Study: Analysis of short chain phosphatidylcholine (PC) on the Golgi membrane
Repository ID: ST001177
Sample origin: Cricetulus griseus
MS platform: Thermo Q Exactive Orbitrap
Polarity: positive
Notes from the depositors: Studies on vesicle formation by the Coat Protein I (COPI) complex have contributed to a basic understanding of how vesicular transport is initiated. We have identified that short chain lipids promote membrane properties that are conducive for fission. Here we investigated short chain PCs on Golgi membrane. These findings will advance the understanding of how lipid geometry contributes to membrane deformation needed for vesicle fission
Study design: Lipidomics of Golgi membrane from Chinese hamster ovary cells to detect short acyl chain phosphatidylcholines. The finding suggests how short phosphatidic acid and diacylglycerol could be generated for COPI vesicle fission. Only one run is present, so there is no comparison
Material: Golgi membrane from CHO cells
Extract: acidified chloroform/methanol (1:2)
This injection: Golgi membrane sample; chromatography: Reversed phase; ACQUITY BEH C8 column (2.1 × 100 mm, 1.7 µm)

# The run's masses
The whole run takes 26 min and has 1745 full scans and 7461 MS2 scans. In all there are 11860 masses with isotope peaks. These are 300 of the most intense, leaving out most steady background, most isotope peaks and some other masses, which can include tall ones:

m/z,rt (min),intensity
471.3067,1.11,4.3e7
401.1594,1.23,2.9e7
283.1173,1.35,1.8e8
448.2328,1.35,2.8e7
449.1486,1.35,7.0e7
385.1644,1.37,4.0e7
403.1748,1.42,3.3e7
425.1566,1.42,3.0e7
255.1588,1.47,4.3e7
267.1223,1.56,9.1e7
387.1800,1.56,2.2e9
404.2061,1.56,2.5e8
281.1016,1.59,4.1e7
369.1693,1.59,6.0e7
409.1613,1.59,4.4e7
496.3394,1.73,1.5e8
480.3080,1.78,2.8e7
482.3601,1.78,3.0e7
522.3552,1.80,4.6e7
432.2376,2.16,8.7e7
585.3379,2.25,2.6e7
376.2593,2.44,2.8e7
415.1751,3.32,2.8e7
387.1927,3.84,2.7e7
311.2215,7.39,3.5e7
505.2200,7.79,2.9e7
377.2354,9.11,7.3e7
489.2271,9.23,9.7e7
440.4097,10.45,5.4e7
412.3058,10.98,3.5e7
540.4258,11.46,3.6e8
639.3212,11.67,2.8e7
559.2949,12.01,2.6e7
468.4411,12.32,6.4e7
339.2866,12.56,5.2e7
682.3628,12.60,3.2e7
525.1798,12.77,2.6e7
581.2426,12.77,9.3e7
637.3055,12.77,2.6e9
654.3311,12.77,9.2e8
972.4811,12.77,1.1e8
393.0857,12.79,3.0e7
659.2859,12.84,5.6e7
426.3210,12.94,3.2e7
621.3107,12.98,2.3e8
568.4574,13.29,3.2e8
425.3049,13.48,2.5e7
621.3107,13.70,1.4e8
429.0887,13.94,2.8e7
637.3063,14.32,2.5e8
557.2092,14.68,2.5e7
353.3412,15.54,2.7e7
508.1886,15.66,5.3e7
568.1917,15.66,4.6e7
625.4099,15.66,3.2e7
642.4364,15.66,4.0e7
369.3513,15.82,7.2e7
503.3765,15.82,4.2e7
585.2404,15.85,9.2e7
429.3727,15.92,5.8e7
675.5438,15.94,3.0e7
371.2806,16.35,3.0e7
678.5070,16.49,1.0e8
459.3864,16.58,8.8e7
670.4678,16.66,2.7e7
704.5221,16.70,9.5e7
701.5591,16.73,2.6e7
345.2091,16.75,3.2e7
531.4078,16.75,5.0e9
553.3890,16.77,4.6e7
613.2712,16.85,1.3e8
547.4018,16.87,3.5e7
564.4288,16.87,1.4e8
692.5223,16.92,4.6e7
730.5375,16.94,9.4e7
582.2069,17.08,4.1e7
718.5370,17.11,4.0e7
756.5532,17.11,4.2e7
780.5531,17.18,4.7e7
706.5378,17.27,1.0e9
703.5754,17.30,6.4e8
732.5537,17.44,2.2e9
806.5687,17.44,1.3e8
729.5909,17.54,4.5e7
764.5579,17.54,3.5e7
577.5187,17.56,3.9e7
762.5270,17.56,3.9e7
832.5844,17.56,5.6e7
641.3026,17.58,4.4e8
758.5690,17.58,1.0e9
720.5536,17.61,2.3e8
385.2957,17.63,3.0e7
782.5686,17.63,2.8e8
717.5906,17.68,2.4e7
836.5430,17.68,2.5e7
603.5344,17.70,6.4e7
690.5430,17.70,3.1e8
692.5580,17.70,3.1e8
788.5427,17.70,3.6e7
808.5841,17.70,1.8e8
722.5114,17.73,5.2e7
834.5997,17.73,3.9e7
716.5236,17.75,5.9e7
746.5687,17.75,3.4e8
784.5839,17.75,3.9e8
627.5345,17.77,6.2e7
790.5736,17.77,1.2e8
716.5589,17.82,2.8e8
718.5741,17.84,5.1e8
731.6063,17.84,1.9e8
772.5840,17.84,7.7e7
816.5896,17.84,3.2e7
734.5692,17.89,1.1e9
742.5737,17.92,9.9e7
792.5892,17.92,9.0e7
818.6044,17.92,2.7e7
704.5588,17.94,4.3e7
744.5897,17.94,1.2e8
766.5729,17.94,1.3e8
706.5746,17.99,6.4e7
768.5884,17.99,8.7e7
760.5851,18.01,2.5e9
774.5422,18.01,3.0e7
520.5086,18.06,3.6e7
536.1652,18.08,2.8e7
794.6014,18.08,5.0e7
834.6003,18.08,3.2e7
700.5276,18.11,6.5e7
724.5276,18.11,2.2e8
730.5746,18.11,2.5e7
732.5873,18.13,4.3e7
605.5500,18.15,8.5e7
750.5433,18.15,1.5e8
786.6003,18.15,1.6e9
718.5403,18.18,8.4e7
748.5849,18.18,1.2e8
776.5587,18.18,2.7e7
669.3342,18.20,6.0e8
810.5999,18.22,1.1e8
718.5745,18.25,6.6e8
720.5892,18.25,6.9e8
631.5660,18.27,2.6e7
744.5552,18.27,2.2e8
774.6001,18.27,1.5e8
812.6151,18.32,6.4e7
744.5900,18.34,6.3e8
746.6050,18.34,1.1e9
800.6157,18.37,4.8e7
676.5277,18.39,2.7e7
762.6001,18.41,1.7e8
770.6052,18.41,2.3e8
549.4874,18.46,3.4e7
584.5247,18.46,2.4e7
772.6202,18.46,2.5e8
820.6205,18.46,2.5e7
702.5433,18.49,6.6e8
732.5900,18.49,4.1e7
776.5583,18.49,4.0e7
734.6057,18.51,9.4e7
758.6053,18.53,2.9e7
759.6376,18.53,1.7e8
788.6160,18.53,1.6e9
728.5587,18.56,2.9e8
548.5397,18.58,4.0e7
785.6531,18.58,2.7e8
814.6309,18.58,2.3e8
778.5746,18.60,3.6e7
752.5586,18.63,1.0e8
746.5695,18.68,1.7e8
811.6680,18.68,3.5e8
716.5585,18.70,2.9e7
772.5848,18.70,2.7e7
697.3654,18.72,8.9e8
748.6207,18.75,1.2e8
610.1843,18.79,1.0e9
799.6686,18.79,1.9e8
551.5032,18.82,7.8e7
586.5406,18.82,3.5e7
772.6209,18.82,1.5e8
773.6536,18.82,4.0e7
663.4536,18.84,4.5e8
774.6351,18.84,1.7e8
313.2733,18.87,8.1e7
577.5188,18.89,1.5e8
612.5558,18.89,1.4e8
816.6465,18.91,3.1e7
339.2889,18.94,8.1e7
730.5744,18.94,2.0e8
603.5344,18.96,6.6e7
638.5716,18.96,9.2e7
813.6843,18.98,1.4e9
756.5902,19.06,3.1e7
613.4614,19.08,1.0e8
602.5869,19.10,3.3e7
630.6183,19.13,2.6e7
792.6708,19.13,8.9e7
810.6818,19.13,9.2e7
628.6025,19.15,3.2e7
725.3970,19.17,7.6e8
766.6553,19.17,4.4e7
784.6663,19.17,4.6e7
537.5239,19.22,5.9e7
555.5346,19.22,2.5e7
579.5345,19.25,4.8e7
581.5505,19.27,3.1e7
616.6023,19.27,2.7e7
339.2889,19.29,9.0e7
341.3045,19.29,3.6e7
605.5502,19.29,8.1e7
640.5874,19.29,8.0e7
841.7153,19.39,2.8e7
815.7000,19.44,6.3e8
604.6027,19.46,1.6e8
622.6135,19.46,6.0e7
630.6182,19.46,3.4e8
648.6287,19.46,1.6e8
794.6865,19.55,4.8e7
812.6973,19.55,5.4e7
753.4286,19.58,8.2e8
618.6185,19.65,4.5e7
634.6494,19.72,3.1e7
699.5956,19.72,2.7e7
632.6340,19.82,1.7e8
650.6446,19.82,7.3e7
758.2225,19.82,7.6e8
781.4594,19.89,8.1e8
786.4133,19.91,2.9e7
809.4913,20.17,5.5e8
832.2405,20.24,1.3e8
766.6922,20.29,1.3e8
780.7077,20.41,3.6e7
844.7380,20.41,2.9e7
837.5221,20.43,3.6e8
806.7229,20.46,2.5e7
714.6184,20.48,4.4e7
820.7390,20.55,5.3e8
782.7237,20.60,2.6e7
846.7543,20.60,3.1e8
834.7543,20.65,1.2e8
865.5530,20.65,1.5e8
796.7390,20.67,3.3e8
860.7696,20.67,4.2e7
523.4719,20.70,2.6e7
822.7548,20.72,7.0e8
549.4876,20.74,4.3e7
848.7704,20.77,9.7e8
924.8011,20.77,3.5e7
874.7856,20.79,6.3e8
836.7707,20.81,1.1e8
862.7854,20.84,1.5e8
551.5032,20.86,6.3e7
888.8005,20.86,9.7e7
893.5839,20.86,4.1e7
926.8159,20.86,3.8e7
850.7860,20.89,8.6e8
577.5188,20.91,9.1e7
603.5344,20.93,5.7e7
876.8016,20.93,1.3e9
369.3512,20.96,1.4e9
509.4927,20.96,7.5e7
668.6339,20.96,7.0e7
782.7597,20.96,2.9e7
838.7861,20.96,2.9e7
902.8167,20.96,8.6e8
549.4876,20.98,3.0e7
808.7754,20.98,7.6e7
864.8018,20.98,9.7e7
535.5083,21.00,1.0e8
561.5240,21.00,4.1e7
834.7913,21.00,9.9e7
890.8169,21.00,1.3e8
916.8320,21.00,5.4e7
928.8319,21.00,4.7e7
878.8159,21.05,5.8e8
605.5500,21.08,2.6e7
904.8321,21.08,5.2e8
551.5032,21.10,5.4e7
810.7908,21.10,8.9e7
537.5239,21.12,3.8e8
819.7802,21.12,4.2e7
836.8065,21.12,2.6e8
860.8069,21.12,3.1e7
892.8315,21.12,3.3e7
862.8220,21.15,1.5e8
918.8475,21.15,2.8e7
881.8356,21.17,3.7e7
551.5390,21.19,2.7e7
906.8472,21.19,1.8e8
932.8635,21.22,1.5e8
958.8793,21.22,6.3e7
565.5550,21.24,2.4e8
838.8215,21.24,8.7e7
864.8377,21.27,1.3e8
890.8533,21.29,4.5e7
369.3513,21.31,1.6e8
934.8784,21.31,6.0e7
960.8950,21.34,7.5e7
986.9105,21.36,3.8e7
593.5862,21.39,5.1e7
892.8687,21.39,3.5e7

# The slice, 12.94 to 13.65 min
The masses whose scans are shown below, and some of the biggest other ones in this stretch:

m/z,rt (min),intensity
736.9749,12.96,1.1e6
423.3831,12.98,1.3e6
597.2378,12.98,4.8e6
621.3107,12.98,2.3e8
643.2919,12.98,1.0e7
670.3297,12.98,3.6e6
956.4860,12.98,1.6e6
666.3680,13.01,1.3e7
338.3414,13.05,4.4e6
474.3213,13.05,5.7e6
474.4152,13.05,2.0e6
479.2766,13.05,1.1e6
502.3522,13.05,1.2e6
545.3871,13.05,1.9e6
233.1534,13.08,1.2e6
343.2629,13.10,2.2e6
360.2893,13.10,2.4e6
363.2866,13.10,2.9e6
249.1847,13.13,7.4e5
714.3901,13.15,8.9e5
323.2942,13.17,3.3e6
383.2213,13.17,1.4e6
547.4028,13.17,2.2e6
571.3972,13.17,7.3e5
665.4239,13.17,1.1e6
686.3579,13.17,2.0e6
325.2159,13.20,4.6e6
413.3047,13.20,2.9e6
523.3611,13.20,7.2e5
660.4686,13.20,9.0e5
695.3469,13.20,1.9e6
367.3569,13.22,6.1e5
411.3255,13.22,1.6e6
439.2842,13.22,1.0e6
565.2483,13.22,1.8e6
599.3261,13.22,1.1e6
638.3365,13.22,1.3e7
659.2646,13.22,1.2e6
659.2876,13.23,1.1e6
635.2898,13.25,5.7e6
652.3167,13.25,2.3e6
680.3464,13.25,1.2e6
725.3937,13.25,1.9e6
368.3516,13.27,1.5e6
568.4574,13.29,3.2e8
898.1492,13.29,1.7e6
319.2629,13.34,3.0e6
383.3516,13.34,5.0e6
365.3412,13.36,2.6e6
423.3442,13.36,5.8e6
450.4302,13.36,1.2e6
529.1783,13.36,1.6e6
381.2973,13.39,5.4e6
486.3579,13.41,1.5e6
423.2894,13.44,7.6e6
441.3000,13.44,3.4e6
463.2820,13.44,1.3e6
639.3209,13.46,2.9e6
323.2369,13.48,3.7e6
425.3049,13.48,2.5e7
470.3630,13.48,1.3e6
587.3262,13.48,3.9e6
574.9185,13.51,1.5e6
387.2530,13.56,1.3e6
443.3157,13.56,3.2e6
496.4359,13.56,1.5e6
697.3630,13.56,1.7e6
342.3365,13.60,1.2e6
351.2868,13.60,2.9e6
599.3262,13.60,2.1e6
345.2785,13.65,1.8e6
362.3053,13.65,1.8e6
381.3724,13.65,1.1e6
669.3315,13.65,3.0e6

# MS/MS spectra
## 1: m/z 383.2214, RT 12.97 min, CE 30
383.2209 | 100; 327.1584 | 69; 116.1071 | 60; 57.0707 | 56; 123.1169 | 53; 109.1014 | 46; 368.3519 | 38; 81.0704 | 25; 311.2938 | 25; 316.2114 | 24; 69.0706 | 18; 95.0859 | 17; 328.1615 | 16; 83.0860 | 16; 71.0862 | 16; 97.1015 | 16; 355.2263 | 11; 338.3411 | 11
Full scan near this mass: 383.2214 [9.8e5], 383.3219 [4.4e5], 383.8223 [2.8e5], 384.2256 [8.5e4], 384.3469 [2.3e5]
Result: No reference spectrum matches. No confident formula. Losses from the precursor: CO to 355.2263. Fragments with one fitting formula: 116.1071 C6H14NO+, 109.1014 C8H13+, 97.1015 C7H13+, 95.0859 C7H11+, 83.0860 C6H11+, 81.0704 C6H9+, 71.0862 C5H11+, 69.0706 C5H9+.

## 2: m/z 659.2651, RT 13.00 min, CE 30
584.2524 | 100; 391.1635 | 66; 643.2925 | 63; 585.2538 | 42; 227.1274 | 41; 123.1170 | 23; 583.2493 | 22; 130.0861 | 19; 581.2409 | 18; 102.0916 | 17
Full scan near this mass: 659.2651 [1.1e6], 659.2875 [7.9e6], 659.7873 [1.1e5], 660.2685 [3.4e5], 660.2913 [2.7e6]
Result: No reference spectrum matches. No confident formula. Fragments with one fitting formula: 102.0916 C5H12NO+. The spectrum may be mixed.

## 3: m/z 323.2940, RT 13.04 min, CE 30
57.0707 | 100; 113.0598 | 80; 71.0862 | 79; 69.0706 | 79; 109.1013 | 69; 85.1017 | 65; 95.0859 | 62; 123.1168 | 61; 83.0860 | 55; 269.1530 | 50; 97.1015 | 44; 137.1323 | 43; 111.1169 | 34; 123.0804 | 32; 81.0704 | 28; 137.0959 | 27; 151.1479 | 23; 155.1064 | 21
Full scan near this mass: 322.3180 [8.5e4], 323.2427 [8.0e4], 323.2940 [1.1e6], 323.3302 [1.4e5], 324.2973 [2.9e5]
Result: The ion is C21H39O2+. Estimated probability 1.00.
Peak assignments: 155.1064 = C9H15O2+; 151.1479 = C11H19+; 137.1323 = C10H17+; 137.0959 = C9H13O+; 123.0804 = C8H11O+; 113.0598 = C6H9O2+; 111.1169 = C8H15+; 109.1013 = C8H13+; 97.1015 = C7H13+; 95.0859 = C7H11+; 85.1017 = C6H13+; 83.0860 = C6H11+; 81.0704 = C6H9+; 71.0862 = C5H11+; 69.0706 = C5H9+; 57.0707 = C4H9+

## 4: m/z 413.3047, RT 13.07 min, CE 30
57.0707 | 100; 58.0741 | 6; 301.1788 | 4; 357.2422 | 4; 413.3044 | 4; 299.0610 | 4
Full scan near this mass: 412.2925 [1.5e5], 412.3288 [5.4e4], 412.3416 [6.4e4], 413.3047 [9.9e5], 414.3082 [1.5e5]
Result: C27H41O3+; most likely C27H40O3 as [M+H]+. No structure assigned. Estimated probability 0.75.
Peak assignments: 413.3044 = C27H41O3+ (precursor); 357.2422 = C23H33O3+ (C4H8 lost); 57.0707 = C4H9+

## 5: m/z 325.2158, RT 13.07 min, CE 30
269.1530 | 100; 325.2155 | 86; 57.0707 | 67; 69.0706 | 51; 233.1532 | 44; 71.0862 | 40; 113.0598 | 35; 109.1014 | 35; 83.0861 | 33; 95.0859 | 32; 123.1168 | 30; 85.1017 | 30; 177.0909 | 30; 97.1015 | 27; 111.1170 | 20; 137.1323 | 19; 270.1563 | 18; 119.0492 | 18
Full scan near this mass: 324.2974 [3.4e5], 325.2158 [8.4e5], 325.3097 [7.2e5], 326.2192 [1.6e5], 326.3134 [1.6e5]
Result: The ion is C22H29O2+. Estimated probability 0.96.
Peak assignments: 325.2155 = C22H29O2+ (precursor); 233.1532 = C15H21O2+ (C7H8 lost); 177.0909 = C11H13O2+; 137.1323 = C10H17+; 119.0492 = C8H7O+; 113.0598 = C6H9O2+; 111.1170 = C8H15+; 109.1014 = C8H13+; 97.1015 = C7H13+; 95.0859 = C7H11+; 85.1017 = C6H13+; 83.0861 = C6H11+; 71.0862 = C5H11+; 69.0706 = C5H9+; 57.0707 = C4H9+

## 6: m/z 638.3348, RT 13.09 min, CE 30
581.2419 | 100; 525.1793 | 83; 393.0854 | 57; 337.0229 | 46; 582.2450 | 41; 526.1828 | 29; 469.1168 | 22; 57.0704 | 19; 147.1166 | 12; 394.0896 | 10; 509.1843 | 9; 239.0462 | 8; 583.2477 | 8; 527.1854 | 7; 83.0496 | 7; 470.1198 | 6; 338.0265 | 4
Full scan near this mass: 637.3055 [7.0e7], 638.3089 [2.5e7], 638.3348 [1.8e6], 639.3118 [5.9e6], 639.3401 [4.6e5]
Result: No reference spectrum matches. No confident formula. Fragments with one fitting formula: 147.1166 C11H15+, 83.0496 C5H7O+, 57.0704 C4H9+. The spectrum may be mixed.

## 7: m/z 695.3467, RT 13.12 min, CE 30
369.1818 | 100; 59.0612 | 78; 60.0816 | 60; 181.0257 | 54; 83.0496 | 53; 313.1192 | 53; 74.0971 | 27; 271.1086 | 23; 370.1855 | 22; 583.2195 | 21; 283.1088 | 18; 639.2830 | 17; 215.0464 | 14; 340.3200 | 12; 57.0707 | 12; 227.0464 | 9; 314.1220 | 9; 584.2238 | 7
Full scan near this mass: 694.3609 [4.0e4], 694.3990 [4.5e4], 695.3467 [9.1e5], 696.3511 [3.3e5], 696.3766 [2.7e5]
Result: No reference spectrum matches. No confident formula. Fragments with one fitting formula: 83.0496 C5H7O+, 74.0971 C4H12N+.

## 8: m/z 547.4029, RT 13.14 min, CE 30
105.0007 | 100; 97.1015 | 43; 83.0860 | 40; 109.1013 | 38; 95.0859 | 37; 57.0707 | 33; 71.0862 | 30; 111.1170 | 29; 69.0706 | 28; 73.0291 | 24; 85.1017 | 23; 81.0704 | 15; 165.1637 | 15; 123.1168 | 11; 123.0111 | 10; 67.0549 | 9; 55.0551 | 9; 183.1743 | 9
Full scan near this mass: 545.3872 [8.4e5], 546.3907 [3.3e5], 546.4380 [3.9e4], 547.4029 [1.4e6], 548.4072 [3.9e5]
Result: Tentative composition C30H59O6S+. Estimated probability 0.78.
Peak assignments: 183.1743 = C12H23O+; 165.1637 = C12H21+; 123.0111 = C3H7O3S+; 111.1170 = C8H15+; 109.1013 = C8H13+; 105.0007 = C3H5O2S+; 97.1015 = C7H13+; 95.0859 = C7H11+; 85.1017 = C6H13+; 83.0860 = C6H11+; 81.0704 = C6H9+; 73.0291 = C3H5O2+; 71.0862 = C5H11+; 69.0706 = C5H9+; 67.0549 = C5H7+; 57.0707 = C4H9+; 55.0551 = C4H7+

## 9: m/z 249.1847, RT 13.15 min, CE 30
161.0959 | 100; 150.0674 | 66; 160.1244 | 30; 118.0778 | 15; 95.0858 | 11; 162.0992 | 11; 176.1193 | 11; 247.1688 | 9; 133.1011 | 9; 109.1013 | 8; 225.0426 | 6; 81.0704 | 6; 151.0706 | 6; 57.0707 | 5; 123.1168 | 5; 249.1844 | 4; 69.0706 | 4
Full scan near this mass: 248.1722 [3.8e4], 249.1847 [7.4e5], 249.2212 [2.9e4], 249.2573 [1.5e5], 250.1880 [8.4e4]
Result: C16H25O2+; most likely C16H24O2 as [M+H]+. No structure assigned. Estimated probability 0.83.
Peak assignments: 249.1844 = C16H25O2+ (precursor); 176.1193 = C12H16O+•; 161.0959 = C11H13O+ (C5H12O lost); 160.1244 = C12H16+•; 150.0674 = C9H10O2+•; 133.1011 = C10H13+; 118.0778 = C9H10+•; 109.1013 = C8H13+; 95.0858 = C7H11+; 81.0704 = C6H9+; 69.0706 = C5H9+; 57.0707 = C4H9+

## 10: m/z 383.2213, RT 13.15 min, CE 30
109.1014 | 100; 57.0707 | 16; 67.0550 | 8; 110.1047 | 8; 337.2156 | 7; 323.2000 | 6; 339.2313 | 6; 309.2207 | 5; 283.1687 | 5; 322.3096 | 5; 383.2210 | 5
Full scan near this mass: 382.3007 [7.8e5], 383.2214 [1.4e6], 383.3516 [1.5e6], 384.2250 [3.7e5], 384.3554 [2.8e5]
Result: The ion is C24H31O4+. Estimated probability 0.91.
Peak assignments: 383.2210 = C24H31O4+ (precursor); 339.2313 = C23H31O2+ (CO2 lost); 337.2156 = C23H29O2+ (CH2O2 lost); 323.2000 = C22H27O2+ (C2H4O2 lost); 309.2207 = C22H29O+ (C2H2O3 lost); 109.1014 = C8H13+; 67.0550 = C5H7+; 57.0707 = C4H9+

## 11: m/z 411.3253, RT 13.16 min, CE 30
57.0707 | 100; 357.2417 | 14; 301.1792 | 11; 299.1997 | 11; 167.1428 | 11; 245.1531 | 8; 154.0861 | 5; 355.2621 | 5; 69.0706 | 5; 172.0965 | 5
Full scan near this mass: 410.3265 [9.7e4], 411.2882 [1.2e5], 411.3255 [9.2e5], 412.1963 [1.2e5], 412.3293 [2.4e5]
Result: Tentative composition C28H43O2+. Estimated probability 0.60.
Peak assignments: 167.1428 = C11H19O+; 69.0706 = C5H9+; 57.0707 = C4H9+

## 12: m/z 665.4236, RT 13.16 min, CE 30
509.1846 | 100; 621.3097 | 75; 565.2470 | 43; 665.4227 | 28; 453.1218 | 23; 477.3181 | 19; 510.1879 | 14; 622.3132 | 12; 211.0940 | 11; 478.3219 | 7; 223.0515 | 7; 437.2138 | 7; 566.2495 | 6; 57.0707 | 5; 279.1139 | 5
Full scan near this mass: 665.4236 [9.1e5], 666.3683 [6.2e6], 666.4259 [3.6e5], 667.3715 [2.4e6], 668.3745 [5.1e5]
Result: The ion is C35H62NaO10+. Another ion of the same compound would help confirm this. Some main peaks are unassigned, so the spectrum may be mixed.

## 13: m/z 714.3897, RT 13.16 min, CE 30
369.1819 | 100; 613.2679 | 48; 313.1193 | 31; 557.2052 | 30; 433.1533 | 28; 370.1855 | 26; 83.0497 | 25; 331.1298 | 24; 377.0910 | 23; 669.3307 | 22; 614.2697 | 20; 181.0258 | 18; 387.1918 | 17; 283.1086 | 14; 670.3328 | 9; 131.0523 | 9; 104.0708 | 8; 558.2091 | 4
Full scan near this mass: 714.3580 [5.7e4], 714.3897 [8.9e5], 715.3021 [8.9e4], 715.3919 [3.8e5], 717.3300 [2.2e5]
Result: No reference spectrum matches. No confident formula. Fragments with one fitting formula: 104.0708 C4H10NO2+, 83.0497 C5H7O+.

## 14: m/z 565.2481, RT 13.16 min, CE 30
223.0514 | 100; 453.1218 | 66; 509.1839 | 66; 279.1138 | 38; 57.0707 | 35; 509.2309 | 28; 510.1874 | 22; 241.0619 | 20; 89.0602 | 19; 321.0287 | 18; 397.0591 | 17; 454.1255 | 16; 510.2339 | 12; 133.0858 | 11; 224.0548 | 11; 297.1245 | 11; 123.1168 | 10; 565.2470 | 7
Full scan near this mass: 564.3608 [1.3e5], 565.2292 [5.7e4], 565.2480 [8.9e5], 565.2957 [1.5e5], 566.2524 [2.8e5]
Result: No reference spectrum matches. No confident formula. Fragments with one fitting formula: 133.0858 C6H13O3+, 89.0602 C4H9O2+. Commonly read as 89.0602 (polyethylene glycol unit), though other structures fit.

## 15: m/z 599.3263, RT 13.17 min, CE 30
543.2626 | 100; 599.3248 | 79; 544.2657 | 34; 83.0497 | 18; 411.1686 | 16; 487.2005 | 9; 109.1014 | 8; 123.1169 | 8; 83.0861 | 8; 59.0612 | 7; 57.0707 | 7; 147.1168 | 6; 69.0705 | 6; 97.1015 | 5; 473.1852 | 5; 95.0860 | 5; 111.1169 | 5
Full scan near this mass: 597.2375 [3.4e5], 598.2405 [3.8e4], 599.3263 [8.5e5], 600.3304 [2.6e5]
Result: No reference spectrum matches. No confident formula. Fragments with one fitting formula: 147.1168 C11H15+, 109.1014 C8H13+, 97.1015 C7H13+, 83.0861 C6H11+, 83.0497 C5H7O+, 69.0705 C5H9+.

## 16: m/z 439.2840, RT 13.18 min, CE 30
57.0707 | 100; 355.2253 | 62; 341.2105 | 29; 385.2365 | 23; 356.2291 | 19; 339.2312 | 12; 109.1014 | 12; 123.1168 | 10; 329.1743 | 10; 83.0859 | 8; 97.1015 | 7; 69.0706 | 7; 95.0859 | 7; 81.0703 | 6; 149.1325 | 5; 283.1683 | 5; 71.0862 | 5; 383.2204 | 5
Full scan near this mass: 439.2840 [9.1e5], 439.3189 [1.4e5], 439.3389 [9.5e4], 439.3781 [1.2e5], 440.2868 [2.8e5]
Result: Tentative composition C28H39O4+. Estimated probability 0.57.
Peak assignments: 341.2105 = C22H29O3+ (C6H10O lost); 329.1743 = C20H25O4+; 149.1325 = C11H17+; 109.1014 = C8H13+; 97.1015 = C7H13+; 95.0859 = C7H11+; 83.0859 = C6H11+; 81.0703 = C6H9+; 71.0862 = C5H11+; 69.0706 = C5H9+; 57.0707 = C4H9+

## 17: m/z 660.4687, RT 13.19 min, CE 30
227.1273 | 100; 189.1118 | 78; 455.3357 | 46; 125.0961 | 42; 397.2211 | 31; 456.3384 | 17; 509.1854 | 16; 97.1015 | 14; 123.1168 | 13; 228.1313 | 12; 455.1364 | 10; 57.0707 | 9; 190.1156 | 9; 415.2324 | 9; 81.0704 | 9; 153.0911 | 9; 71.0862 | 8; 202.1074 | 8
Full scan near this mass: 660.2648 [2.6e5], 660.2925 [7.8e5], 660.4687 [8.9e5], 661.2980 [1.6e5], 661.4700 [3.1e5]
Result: C35H66NO10+; most likely C35H62O10 as [M+NH4]+. No structure assigned. Estimated probability 0.94.
Peak assignments: 415.2324 = C21H35O8+; 227.1273 = C12H19O4+; 202.1074 = C9H16NO4+; 189.1118 = C9H17O4+; 153.0911 = C9H13O2+; 125.0961 = C8H13O+; 97.1015 = C7H13+; 81.0704 = C6H9+; 71.0862 = C5H11+; 57.0707 = C4H9+

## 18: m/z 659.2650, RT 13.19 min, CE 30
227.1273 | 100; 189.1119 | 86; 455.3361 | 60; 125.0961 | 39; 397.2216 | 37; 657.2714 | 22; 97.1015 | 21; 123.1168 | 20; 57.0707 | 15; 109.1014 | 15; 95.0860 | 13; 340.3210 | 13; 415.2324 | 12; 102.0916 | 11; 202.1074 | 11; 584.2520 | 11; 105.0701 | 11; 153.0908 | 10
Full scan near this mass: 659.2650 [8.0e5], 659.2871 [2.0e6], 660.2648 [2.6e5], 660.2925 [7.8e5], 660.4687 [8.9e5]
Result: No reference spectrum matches. No confident formula. Fragments with one fitting formula: 125.0961 C8H13O+, 109.1014 C8H13+, 105.0701 C8H9+, 102.0916 C5H12NO+, 97.1015 C7H13+, 95.0860 C7H11+. The spectrum may be mixed.

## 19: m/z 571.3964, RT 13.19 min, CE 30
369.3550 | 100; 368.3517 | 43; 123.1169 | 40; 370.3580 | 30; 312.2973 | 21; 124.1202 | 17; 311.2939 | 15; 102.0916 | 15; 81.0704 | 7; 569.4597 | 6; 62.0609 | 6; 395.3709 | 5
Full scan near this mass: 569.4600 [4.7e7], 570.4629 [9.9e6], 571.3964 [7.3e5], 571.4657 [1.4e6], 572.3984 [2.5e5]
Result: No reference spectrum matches. No confident formula. Fragments with one fitting formula: 102.0916 C5H12NO+, 81.0704 C6H9+. The spectrum may be mixed.

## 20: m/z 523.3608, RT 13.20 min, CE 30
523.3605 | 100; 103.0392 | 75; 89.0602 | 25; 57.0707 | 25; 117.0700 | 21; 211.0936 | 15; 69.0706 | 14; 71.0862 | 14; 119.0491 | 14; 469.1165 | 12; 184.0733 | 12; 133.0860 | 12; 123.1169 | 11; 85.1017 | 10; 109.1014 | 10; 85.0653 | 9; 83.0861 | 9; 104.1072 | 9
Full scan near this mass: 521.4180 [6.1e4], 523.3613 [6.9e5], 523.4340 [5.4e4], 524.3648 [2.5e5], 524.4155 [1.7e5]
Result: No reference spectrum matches. No confident formula. Fragments with one fitting formula: 133.0860 C6H13O3+, 117.0700 C9H9+, 109.1014 C8H13+, 104.1072 C5H14NO+, 103.0392 C4H7O3+, 89.0602 C4H9O2+, 85.1017 C6H13+, 85.0653 C5H9O+, 83.0861 C6H11+, 71.0862 C5H11+, 69.0706 C5H9+. Commonly read as 133.0860 (polyethylene glycol unit), 89.0602 (polyethylene glycol unit), though other structures fit.

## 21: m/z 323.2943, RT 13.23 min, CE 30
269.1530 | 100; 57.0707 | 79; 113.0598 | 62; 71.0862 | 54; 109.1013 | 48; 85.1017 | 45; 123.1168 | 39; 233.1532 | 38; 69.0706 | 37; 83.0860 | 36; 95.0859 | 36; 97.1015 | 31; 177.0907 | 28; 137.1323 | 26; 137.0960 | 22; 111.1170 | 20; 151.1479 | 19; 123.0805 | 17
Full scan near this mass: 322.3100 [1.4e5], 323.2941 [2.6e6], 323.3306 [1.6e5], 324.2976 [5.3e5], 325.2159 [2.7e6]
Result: Tentative composition C21H39O2+. Estimated probability 0.88.
Peak assignments: 151.1479 = C11H19+; 137.1323 = C10H17+; 137.0960 = C9H13O+; 123.0805 = C8H11O+; 113.0598 = C6H9O2+; 111.1170 = C8H15+; 109.1013 = C8H13+; 97.1015 = C7H13+; 95.0859 = C7H11+; 85.1017 = C6H13+; 83.0860 = C6H11+; 71.0862 = C5H11+; 69.0706 = C5H9+; 57.0707 = C4H9+

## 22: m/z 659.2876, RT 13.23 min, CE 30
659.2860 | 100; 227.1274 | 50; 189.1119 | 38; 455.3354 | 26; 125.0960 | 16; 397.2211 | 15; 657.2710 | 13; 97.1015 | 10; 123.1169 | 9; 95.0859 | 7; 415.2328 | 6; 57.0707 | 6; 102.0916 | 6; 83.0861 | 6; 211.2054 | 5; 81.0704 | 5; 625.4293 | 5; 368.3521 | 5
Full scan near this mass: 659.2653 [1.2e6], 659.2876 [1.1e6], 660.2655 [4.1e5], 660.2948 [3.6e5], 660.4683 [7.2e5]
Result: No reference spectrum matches. No confident formula. Fragments with one fitting formula: 125.0960 C8H13O+, 102.0916 C5H12NO+, 97.1015 C7H13+, 95.0859 C7H11+, 83.0861 C6H11+, 81.0704 C6H9+. The spectrum may be mixed.

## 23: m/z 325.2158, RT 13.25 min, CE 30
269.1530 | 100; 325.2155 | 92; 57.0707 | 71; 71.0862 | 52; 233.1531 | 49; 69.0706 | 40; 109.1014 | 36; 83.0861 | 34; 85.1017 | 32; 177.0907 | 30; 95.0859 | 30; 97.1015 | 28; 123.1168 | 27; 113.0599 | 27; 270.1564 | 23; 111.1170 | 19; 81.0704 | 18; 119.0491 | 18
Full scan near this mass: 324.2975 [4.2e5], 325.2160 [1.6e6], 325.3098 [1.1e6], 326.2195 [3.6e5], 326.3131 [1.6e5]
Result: The ion is C22H29O2+. Estimated probability 0.96.
Peak assignments: 325.2155 = C22H29O2+ (precursor); 233.1531 = C15H21O2+ (C7H8 lost); 177.0907 = C11H13O2+; 119.0491 = C8H7O+; 113.0599 = C6H9O2+; 111.1170 = C8H15+; 109.1014 = C8H13+; 97.1015 = C7H13+; 95.0859 = C7H11+; 85.1017 = C6H13+; 83.0861 = C6H11+; 81.0704 = C6H9+; 71.0862 = C5H11+; 69.0706 = C5H9+; 57.0707 = C4H9+

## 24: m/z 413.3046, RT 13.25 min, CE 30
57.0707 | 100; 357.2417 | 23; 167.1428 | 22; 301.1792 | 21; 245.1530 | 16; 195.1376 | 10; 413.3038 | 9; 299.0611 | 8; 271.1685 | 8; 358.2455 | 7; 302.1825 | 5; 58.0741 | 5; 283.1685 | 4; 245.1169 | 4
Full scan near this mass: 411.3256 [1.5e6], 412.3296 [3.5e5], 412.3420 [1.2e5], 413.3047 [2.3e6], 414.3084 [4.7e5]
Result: C27H41O3+; most likely C27H40O3 as [M+H]+. No structure assigned. Estimated probability 0.74.
Peak assignments: 413.3038 = C27H41O3+ (precursor); 245.1169 = C15H17O3+; 195.1376 = C12H19O2+; 167.1428 = C11H19O+; 57.0707 = C4H9+

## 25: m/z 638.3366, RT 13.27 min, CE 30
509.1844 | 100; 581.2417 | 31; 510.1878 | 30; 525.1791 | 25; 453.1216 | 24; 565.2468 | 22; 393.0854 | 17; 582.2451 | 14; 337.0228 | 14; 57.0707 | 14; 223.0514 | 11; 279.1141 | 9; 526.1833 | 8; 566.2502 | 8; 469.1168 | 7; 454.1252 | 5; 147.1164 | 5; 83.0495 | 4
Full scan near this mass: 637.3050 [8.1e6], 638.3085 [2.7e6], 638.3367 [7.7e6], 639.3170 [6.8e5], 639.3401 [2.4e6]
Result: The ion is C33H54NO7P2+. Another ion of the same compound would help confirm this.

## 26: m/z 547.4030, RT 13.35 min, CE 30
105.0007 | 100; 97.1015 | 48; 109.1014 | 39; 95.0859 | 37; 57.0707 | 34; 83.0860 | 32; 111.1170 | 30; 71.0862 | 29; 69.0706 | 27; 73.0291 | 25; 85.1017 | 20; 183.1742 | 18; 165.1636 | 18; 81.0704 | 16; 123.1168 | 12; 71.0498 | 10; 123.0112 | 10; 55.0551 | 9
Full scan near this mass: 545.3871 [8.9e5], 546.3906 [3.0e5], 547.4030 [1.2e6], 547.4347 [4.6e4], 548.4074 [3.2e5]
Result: Tentative composition C30H59O6S+. Estimated probability 0.78.
Peak assignments: 183.1742 = C12H23O+; 165.1636 = C12H21+; 123.0112 = C3H7O3S+; 111.1170 = C8H15+; 109.1014 = C8H13+; 105.0007 = C3H5O2S+; 97.1015 = C7H13+; 95.0859 = C7H11+; 85.1017 = C6H13+; 83.0860 = C6H11+; 81.0704 = C6H9+; 73.0291 = C3H5O2+; 71.0862 = C5H11+; 71.0498 = C4H7O+; 69.0706 = C5H9+; 57.0707 = C4H9+; 55.0551 = C4H7+

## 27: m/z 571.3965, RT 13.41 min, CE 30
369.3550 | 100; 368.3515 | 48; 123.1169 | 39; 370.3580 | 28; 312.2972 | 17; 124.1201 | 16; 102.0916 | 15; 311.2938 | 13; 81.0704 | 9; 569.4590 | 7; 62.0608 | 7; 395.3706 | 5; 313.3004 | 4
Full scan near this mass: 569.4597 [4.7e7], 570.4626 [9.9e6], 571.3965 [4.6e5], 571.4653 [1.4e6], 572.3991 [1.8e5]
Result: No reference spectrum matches. No confident formula. Fragments with one fitting formula: 102.0916 C5H12NO+, 81.0704 C6H9+, 62.0608 C2H8NO+. The spectrum may be mixed.

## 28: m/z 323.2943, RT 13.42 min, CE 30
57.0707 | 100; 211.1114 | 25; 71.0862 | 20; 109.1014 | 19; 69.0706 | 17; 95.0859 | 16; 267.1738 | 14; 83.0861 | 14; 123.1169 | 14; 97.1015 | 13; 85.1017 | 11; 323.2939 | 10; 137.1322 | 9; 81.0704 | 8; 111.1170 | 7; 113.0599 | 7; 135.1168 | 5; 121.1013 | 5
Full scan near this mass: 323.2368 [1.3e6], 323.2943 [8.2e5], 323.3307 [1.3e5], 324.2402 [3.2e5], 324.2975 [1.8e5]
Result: The ion is C21H39O2+. Estimated probability 1.00.
Peak assignments: 323.2939 = C21H39O2+ (precursor); 137.1322 = C10H17+; 135.1168 = C10H15+; 121.1013 = C9H13+; 113.0599 = C6H9O2+; 111.1170 = C8H15+; 109.1014 = C8H13+; 97.1015 = C7H13+; 95.0859 = C7H11+; 85.1017 = C6H13+; 83.0861 = C6H11+; 81.0704 = C6H9+; 71.0862 = C5H11+; 69.0706 = C5H9+; 57.0707 = C4H9+

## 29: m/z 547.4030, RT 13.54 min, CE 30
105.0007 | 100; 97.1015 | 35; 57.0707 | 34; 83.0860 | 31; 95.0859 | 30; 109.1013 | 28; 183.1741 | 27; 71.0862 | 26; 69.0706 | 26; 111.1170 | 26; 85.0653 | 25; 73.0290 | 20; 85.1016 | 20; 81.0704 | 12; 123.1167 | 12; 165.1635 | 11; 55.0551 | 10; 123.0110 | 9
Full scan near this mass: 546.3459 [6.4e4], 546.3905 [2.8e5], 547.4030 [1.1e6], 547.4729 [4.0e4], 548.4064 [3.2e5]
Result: C30H59O6S+; most likely C30H58O6S as [M+H]+. No structure assigned. Estimated probability 0.75.
Peak assignments: 183.1741 = C12H23O+; 165.1635 = C12H21+; 123.0110 = C3H7O3S+; 111.1170 = C8H15+; 109.1013 = C8H13+; 105.0007 = C3H5O2S+; 97.1015 = C7H13+; 95.0859 = C7H11+; 85.1016 = C6H13+; 85.0653 = C5H9O+; 83.0860 = C6H11+; 81.0704 = C6H9+; 73.0290 = C3H5O2+; 71.0862 = C5H11+; 69.0706 = C5H9+; 57.0707 = C4H9+; 55.0551 = C4H7+
Ranked candidates for C30H58O6S [M+H]+: 8% CCCCCCCCCCC(O)COC(=O)CCSCCC(=O)OCC(O)CCCCCCCCCC (in silico); 3% O=C(CCSCCC(=O)OCCCCCCCCCCCCO)OCCCCCCCCCCCCO (in silico); 89% something else

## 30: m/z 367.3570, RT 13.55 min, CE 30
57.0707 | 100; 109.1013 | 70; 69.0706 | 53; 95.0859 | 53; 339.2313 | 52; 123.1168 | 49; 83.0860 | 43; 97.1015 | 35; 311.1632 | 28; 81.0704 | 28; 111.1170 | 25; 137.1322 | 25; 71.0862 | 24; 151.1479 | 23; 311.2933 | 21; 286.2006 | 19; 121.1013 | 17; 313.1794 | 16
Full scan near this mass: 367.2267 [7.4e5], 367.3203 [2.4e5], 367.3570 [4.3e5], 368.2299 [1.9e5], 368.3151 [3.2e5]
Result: C24H47O2+; most likely C24H46O2 as [M+H]+. No structure assigned. Estimated probability 0.89. The spectrum may be mixed.
Peak assignments: 151.1479 = C11H19+; 137.1322 = C10H17+; 121.1013 = C9H13+; 111.1170 = C8H15+; 109.1013 = C8H13+; 97.1015 = C7H13+; 95.0859 = C7H11+; 83.0860 = C6H11+; 81.0704 = C6H9+; 71.0862 = C5H11+; 69.0706 = C5H9+; 57.0707 = C4H9+

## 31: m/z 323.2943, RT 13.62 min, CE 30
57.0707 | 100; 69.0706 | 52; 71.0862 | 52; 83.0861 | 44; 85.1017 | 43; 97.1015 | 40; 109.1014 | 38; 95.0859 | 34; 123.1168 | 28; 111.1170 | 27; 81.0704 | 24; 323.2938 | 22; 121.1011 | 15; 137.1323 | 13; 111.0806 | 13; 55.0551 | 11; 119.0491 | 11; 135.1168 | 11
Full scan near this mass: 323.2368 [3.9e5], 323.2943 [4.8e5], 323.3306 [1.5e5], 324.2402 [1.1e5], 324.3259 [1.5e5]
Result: The ion is C21H39O2+. Estimated probability 1.00. Likely class: Fatty Acyls.
Peak assignments: 323.2938 = C21H39O2+ (precursor); 137.1323 = C10H17+; 135.1168 = C10H15+; 121.1011 = C9H13+; 111.1170 = C8H15+; 111.0806 = C7H11O+; 109.1014 = C8H13+; 97.1015 = C7H13+; 95.0859 = C7H11+; 85.1017 = C6H13+; 83.0861 = C6H11+; 81.0704 = C6H9+; 71.0862 = C5H11+; 69.0706 = C5H9+; 57.0707 = C4H9+; 55.0551 = C4H7+

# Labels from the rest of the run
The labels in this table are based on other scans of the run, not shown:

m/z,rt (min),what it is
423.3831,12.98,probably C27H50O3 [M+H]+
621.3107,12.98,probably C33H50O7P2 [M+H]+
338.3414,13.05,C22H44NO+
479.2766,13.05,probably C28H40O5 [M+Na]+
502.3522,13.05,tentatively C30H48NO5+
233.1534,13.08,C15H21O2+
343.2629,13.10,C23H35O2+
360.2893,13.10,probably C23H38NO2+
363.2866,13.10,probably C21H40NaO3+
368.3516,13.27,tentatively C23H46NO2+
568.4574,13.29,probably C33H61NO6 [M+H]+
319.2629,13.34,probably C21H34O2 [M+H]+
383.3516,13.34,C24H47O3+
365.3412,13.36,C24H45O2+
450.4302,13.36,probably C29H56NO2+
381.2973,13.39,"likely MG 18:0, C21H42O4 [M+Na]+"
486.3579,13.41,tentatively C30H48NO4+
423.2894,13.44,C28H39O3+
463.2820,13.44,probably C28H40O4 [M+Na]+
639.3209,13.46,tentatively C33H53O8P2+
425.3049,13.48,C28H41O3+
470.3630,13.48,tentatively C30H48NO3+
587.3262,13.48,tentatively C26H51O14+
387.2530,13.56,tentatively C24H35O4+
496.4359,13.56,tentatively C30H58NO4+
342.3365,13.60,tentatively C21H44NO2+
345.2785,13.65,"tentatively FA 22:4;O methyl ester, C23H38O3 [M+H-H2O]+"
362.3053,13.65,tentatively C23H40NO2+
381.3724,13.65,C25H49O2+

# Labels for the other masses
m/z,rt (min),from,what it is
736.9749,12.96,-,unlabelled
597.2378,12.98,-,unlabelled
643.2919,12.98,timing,probably [M+Na]+ of the molecule that gives 621.3107 (C33H50O7P2)
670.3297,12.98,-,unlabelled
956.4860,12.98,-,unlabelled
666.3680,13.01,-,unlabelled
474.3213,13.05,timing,probably [M+NH4]+ of the molecule that gives 479.2766 (C28H40O5)
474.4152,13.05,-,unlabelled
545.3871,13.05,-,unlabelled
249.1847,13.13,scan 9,probably C16H24O2 [M+H]+
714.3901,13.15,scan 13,unlabelled
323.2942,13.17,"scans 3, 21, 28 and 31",C21H39O2+
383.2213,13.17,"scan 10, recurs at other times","C24H31O4+ (perhaps background, or a peak's tail)"
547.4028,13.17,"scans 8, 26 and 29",probably C30H58O6S [M+H]+
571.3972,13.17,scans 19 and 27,unlabelled
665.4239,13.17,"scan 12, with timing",probably [M+Na]+ of the molecule that gives 660.4686 (C35H62O10)
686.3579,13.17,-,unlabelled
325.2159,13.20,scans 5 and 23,C22H29O2+
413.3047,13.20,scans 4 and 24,probably C27H40O3 [M+H]+
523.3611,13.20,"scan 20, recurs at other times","unlabelled (perhaps background, or a peak's tail)"
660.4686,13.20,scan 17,probably C35H62O10 [M+NH4]+
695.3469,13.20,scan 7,unlabelled
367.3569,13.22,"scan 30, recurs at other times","probably C24H46O2 [M+H]+ (the spectrum may be mixed) (perhaps background, or a peak's tail)"
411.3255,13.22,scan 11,tentatively C28H43O2+
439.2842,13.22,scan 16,tentatively C28H39O4+
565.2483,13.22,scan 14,unlabelled
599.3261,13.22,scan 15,unlabelled
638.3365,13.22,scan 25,probably C33H54NO7P2+
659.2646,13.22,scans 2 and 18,unlabelled
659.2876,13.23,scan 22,unlabelled
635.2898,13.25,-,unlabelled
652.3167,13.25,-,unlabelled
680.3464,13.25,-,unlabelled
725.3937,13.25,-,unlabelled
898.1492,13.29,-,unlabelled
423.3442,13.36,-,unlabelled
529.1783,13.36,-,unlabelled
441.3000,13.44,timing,probably [M+H]+ of the molecule that gives 463.2820 (C28H40O4)
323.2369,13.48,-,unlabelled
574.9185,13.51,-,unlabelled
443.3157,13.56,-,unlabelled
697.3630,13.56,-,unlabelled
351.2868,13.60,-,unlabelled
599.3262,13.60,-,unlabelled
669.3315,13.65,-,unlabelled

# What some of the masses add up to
- At 12.98 min, 2 masses probably come from one molecule, C33H50O7P2: 621.3107 [M+H]+ and 643.2919 [M+Na]+.
- At 13.05 min, 2 masses probably come from one molecule, C28H40O5: 479.2766 [M+Na]+ and 474.3213 [M+NH4]+.
- At 13.20 min, 2 masses probably come from one molecule, C35H62O10: 660.4686 [M+NH4]+ and 665.4239 [M+Na]+.
- At 13.44 min, 2 masses probably come from one molecule, C28H40O4: 463.2820 [M+Na]+ and 441.3000 [M+H]+.